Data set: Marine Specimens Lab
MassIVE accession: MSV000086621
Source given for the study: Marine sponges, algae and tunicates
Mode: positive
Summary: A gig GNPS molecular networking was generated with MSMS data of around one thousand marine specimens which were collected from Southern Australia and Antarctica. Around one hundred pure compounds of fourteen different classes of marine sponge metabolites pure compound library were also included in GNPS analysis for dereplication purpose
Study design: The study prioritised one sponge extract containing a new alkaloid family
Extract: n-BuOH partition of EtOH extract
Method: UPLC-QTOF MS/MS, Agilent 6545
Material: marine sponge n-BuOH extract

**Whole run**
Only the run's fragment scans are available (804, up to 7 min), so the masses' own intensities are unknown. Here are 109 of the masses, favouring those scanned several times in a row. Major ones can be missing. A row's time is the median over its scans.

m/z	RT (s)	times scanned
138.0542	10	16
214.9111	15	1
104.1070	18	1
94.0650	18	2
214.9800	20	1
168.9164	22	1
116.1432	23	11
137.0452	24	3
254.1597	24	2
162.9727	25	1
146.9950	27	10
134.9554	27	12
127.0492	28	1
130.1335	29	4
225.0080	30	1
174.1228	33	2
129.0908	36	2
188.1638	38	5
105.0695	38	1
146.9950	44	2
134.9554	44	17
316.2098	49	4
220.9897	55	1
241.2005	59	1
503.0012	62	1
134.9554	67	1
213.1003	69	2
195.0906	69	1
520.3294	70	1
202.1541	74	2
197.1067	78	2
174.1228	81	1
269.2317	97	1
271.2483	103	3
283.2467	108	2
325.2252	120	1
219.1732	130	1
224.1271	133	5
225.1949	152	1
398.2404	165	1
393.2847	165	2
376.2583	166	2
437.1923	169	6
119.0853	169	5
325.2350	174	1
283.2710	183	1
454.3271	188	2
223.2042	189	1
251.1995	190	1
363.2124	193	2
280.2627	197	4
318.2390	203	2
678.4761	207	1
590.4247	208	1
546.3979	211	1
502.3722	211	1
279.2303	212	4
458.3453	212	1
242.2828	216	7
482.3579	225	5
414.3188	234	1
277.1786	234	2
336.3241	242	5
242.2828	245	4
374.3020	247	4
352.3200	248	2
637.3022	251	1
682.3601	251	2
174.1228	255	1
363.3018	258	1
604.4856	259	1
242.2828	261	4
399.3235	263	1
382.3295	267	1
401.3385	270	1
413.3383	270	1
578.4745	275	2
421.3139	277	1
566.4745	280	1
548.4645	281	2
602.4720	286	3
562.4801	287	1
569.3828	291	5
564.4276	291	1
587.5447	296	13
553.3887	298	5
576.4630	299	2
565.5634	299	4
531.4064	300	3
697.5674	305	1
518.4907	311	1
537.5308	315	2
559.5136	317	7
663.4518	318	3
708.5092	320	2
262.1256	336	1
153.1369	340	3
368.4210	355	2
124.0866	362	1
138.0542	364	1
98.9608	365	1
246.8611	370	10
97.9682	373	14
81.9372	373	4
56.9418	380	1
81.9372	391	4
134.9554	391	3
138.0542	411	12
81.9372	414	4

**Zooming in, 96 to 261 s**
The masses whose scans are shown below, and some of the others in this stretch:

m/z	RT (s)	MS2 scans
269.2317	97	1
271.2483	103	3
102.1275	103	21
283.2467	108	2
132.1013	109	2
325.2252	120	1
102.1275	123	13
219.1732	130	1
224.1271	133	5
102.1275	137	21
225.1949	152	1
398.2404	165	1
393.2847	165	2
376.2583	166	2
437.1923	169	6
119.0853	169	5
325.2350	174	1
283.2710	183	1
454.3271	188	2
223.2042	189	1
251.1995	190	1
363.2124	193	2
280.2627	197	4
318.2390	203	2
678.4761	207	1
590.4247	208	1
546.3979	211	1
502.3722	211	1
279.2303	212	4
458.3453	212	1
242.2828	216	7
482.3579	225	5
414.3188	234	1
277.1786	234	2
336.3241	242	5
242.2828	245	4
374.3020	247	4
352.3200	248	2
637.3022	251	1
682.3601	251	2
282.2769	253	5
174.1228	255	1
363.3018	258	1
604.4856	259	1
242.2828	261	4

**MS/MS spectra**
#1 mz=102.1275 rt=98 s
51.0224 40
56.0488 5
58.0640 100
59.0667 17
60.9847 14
Likely formula C6H15N ([M+H]+, ion C6H16N+). (p = 0.95)

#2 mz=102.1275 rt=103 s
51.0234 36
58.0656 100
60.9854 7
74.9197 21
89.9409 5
Likely formula C6H15N ([M+H]+, ion C6H16N+). (p = 0.95). Likely class: Organonitrogen compounds.
Possible structures for C6H15N [M+H]+ (probability): 0.37 Triethylamine, CCN(CC)CC; 0.11 1,3-Dimethylbutylamine, CC(C)CC(C)N; 0.10 Dipropylamine, CCCNCCC; 0.08 N,N-dimethylbutylamine, CCCCN(C)C; 0.34 something else

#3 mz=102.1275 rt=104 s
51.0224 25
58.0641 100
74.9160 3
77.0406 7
Likely formula C6H15N ([M+H]+, ion C6H16N+). (p = 0.95). Likely class: Organonitrogen compounds.
Possible structures for C6H15N [M+H]+ (probability): 0.37 Triethylamine, CCN(CC)CC; 0.10 Dipropylamine, CCCNCCC; 0.08 1,3-Dimethylbutylamine, CC(C)CC(C)N; 0.06 N,N-dimethylbutylamine, CCCCN(C)C; 0.39 something else

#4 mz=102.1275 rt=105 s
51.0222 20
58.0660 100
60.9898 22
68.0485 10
Likely formula C6H15N ([M+H]+, ion C6H16N+). (p = 0.96). Likely class: Organonitrogen compounds.
Possible structures for C6H15N [M+H]+ (probability): 0.37 Triethylamine, CCN(CC)CC; 0.11 Dipropylamine, CCCNCCC; 0.10 1,3-Dimethylbutylamine, CC(C)CC(C)N; 0.07 N,N-dimethylbutylamine, CCCCN(C)C; 0.35 something else

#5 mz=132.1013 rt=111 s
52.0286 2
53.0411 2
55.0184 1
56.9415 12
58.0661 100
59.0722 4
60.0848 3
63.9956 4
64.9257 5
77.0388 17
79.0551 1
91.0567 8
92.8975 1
The ion is C6H14NO2+. (p = 1.00) Likely class: Carboxylic acids and derivatives.

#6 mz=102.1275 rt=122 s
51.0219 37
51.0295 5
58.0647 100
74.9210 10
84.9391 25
Likely formula C6H15N ([M+H]+, ion C6H16N+). (p = 0.95).
Possible structures for C6H15N [M+H]+ (probability): 0.37 Triethylamine, CCN(CC)CC; 0.09 1,3-Dimethylbutylamine, CC(C)CC(C)N; 0.09 N,N-dimethylbutylamine, CCCCN(C)C; 0.07 hexylamine, CCCCCCN; 0.38 something else

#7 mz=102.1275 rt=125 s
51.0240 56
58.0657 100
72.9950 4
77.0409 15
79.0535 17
Likely formula C6H15N ([M+H]+, ion C6H16N+). (p = 0.98). Likely class: Organonitrogen compounds.
Possible structures for C6H15N [M+H]+ (probability): 0.36 Triethylamine, CCN(CC)CC; 0.12 1,3-Dimethylbutylamine, CC(C)CC(C)N; 0.10 Dipropylamine, CCCNCCC; 0.07 N,N-dimethylbutylamine, CCCCN(C)C; 0.35 something else

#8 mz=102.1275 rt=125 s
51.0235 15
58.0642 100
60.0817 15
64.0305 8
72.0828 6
Assigned product ions: 60.0817 C3H10N+, 58.0642 C3H8N+. Likely formula C6H15N ([M+H]+, ion C6H16N+). (p = 0.98). Likely class: Organonitrogen compounds.
Possible structures for C6H15N [M+H]+ (probability): 0.34 Triethylamine, CCN(CC)CC; 0.10 1,3-Dimethylbutylamine, CC(C)CC(C)N; 0.06 N,N-dimethylbutylamine, CCCCN(C)C; 0.05 Dipropylamine, CCCNCCC; 0.05 hexylamine, CCCCCCN; 0.40 something else

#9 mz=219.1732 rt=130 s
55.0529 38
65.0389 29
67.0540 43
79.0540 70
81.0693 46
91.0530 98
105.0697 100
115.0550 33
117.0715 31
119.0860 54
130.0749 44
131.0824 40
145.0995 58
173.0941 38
Fragments: 105.0697 C8H9+, 91.0530 C7H7+. The ion is C15H23O+. (p = 1.00)

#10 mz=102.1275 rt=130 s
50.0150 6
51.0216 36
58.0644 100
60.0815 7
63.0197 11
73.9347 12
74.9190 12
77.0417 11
Assigned ions: 60.0815 C3H10N+, 58.0644 C3H8N+. Likely formula C6H15N ([M+H]+, ion C6H16N+). (p = 0.90). Likely class: Organonitrogen compounds.
Possible structures (probability): 0.40 Triethylamine, CCN(CC)CC as [M+H]+; 0.22 trimethyl(propyl)azanium, CCC[N+](C)(C)C as [M]+; 0.05 N,N-dimethylbutylamine, CCCCN(C)C as [M+H]+; 0.04 diethyl(dimethyl)azanium, CC[N+](C)(C)CC as [M]+; 0.29 something else

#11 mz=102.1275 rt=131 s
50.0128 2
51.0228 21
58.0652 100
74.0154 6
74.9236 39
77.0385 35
Likely formula C6H15N ([M+H]+, ion C6H16N+). (p = 0.91).
Possible structures (probability): 0.40 Triethylamine, CCN(CC)CC as [M+H]+; 0.22 trimethyl(propyl)azanium, CCC[N+](C)(C)C as [M]+; 0.05 N,N-dimethylbutylamine, CCCCN(C)C as [M+H]+; 0.04 diethyl(dimethyl)azanium, CC[N+](C)(C)CC as [M]+; 0.29 something else

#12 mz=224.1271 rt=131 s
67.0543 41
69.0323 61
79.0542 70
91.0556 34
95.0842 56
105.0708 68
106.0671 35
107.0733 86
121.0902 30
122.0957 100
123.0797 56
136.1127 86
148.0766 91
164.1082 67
Fragments: 148.0766 C9H10NO+, 136.1127 C9H14N+, 122.0957 C8H12N+. The ion is C12H18NO3+. (p = 0.99)

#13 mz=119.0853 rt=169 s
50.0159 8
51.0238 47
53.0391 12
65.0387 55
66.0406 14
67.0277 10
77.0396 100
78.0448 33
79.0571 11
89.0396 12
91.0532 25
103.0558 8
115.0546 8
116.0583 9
Assigned product ions: 91.0532 C7H7+, 77.0396 C6H5+, 65.0387 C5H5+, 51.0238 C4H3+. The ion is C9H11+. (p = 0.99)

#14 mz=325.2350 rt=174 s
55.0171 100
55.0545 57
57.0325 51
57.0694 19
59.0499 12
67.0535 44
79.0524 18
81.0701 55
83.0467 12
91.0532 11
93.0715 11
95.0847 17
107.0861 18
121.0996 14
Fragments: 81.0701 C6H9+, 57.0325 C3H5O+, 55.0545 C4H7+, 55.0171 C3H3O+. Best ion formula, uncertain: C19H33O4+. (p = 0.80)

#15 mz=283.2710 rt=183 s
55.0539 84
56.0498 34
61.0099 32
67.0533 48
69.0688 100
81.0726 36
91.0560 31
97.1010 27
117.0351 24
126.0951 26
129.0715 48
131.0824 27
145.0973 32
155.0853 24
Small ions: 69.0688 C5H9+, 56.0498 C3H6N+, 55.0539 C4H7+.

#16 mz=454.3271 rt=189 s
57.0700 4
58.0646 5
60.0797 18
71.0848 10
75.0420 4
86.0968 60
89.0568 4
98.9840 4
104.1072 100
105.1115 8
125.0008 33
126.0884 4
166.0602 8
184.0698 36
Fragment formulas: 125.0008 C2H6O4P+, 104.1072 C5H14NO+, 86.0968 C5H12N+. Probably LPC O-14:0, C22H48NO6P, as [M+H]+. (p = 0.78)

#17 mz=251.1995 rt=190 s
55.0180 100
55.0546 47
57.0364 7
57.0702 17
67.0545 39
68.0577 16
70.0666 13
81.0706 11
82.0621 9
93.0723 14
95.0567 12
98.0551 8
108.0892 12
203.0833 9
Small ions: 81.0706 C6H9+, 67.0545 C5H7+, 57.0702 C4H9+, 55.0546 C4H7+, 55.0180 C3H3O+.

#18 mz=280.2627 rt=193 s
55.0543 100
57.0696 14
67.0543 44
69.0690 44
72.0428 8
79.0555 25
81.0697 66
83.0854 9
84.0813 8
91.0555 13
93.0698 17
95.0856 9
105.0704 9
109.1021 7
Assigned product ions: 81.0697 C6H9+, 67.0543 C5H7+, 55.0543 C4H7+. The ion is C18H34NO+. (p = 1.00)

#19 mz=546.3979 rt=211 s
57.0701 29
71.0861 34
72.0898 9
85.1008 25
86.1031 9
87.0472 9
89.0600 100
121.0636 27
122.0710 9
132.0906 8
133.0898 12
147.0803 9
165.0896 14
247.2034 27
Fragment formulas: 71.0861 C5H11+, 57.0701 C4H9+. Likely formula C29H52O8 ([M+NH4]+, ion C29H56NO8+). (p = 0.91). Likely class: Phenol ethers.
Possible structures for C29H52O8 [M+NH4]+ (probability): 0.55 CCCCCCCCCc1ccc(OCCOCCOCCOCCOCCOCCOCCO)cc1; 0.09 CCCCCCC(C)(C)c1ccc(OCCOCCOCCOCCOCCOCCOCCO)cc1; 0.04 CCC(C)CCC(CC)c1ccc(OCCOCCOCCOCCOCCOCCOCCO)cc1; 0.32 something else

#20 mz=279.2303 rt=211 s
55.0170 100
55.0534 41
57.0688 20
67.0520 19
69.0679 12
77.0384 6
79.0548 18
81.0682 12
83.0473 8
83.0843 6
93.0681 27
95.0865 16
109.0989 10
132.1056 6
Peaks explained: 57.0688 C4H9+, 55.0534 C4H7+, 55.0170 C3H3O+. The ion is C18H31O2+. (p = 1.00)

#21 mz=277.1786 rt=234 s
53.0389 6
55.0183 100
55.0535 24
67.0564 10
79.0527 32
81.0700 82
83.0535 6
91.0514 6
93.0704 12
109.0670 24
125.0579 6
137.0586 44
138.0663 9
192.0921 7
Fragments: 137.0586 C8H9O2+, 93.0704 C7H9+, 81.0700 C6H9+, 79.0527 C6H7+, 55.0535 C4H7+, 55.0183 C3H3O+. The ion is C17H25O3+. (p = 0.95)

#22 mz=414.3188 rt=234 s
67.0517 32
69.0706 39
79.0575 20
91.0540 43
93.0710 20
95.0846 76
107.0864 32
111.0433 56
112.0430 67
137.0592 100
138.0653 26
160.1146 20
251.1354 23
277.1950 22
Assigned product ions: 137.0592 C8H9O2+, 111.0433 C6H7O2+, 95.0846 C7H11+, 91.0540 C7H7+. Best ion formula, uncertain: C23H44NO5+. (p = 0.73).
Possible structures for C23H40O5 [M+NH4]+ (probability): 0.12 Pimilprost, CCCCC(C)CC(O)C=CC1C(O)CC2CC(CCOCC(=O)OC)CC21; 0.88 something else

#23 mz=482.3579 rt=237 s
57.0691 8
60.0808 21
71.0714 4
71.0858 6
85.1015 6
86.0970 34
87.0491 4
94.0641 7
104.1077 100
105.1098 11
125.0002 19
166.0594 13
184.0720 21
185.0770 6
Diagnostic: 184.0720 phosphocholine head group, 104.1077 choline, 60.0808 protonated trimethylamine. Level 3: C24H52NO6P | [M+H]+ | LPC O-16:0 or isomer.

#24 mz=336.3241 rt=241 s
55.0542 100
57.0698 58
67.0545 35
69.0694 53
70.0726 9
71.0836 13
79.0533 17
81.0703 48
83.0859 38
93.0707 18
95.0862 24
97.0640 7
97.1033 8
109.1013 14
Assigned product ions: 83.0859 C6H11+, 81.0703 C6H9+, 69.0694 C5H9+, 67.0545 C5H7+, 57.0698 C4H9+, 55.0542 C4H7+. The ion is C22H42NO+. (p = 0.99)

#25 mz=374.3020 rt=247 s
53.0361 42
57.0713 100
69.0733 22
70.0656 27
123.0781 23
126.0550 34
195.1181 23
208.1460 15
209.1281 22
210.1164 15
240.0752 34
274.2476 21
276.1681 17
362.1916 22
The ion is C22H41NNaO2+. Another ion of the same compound would help confirm this. (p = 0.97)

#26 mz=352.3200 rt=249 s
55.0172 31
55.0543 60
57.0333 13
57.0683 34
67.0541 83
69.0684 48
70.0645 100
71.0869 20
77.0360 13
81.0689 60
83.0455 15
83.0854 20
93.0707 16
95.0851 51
Assigned ions: 81.0689 C6H9+, 70.0645 C4H8N+, 67.0541 C5H7+, 55.0543 C4H7+. The ion is C22H42NO2+. (p = 0.99)

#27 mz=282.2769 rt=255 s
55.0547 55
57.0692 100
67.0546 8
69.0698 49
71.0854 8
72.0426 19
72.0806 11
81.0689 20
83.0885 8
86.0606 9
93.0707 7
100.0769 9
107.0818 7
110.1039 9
Assigned product ions: 57.0692 C4H9+, 55.0547 C4H7+. Likely formula C18H35NO ([M+H]+, ion C18H36NO+). (p = 0.89) Likely class: Fatty Acyls.

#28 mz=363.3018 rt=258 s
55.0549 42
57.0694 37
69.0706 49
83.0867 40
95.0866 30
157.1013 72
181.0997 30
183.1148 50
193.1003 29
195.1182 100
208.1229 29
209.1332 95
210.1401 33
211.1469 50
Small ions: 157.1013 C12H13+, 83.0867 C6H11+, 69.0706 C5H9+, 57.0694 C4H9+, 55.0549 C4H7+.

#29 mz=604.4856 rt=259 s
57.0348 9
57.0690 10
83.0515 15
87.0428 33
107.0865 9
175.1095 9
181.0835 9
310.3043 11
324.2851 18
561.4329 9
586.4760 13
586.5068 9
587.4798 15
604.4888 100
Neutral losses: H2O to 586.4760. Small ions: 107.0865 C8H11+, 87.0428 C4H7O2+, 57.0690 C4H9+, 57.0348 C3H5O+.

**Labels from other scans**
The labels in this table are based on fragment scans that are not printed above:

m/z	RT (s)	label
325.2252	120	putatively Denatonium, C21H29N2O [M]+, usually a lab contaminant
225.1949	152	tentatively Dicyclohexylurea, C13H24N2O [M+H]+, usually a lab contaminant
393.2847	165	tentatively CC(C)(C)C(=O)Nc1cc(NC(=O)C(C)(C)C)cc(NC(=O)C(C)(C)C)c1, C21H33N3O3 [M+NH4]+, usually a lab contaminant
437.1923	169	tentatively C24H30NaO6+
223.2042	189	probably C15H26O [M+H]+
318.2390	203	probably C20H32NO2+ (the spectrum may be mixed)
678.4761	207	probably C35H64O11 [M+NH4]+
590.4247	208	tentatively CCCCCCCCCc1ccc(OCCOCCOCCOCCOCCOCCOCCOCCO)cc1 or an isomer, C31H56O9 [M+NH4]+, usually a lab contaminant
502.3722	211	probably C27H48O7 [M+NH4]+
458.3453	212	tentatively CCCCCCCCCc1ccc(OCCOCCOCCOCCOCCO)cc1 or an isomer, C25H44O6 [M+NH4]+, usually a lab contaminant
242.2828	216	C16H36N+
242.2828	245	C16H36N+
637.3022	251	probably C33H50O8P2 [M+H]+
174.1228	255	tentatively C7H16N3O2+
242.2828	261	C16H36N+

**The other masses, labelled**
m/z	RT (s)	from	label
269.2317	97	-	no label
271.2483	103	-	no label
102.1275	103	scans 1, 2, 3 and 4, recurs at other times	probably C6H15N [M+H]+ (perhaps background, or a peak's tail)
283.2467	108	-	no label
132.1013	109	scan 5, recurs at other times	C6H14NO2+ (perhaps background, or a peak's tail)
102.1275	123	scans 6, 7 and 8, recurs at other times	probably C6H15N [M+H]+ (perhaps background, or a peak's tail)
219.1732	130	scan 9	C15H23O+
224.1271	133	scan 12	C12H18NO3+
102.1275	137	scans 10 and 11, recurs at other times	probably C6H15N [M+H]+ (perhaps background, or a peak's tail)
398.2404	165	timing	probably [M+Na]+ of the molecule that gives 393.2847 (C21H33N3O3), usually a lab contaminant
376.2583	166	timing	probably [M+H]+ of the molecule that gives 393.2847 (C21H33N3O3), usually a lab contaminant
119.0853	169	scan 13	C9H11+
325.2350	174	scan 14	tentatively C19H33O4+
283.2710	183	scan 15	no label
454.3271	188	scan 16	likely LPC O-14:0, C22H48NO6P [M+H]+
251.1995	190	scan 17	no label
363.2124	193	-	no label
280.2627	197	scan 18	C18H34NO+
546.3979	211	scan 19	probably C29H52O8 [M+NH4]+
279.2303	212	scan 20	C18H31O2+
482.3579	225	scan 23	tentatively LPC O-16:0 or an isomer, C24H52NO6P [M+H]+
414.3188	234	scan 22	tentatively C23H44NO5+
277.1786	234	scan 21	C17H25O3+
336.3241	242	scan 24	C22H42NO+
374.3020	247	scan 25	probably C22H41NNaO2+
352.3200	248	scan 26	C22H42NO2+
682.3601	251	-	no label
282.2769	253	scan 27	probably C18H35NO [M+H]+
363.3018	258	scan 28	no label
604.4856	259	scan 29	no label

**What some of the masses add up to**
- At 165 s, 3 masses probably come from one molecule, tentatively CC(C)(C)C(=O)Nc1cc(NC(=O)C(C)(C)C)cc(NC(=O)C(C)(C)C)c1 (C21H33N3O3), usually a lab contaminant: 393.2847 [M+NH4]+, 376.2583 [M+H]+ and 398.2404 [M+Na]+.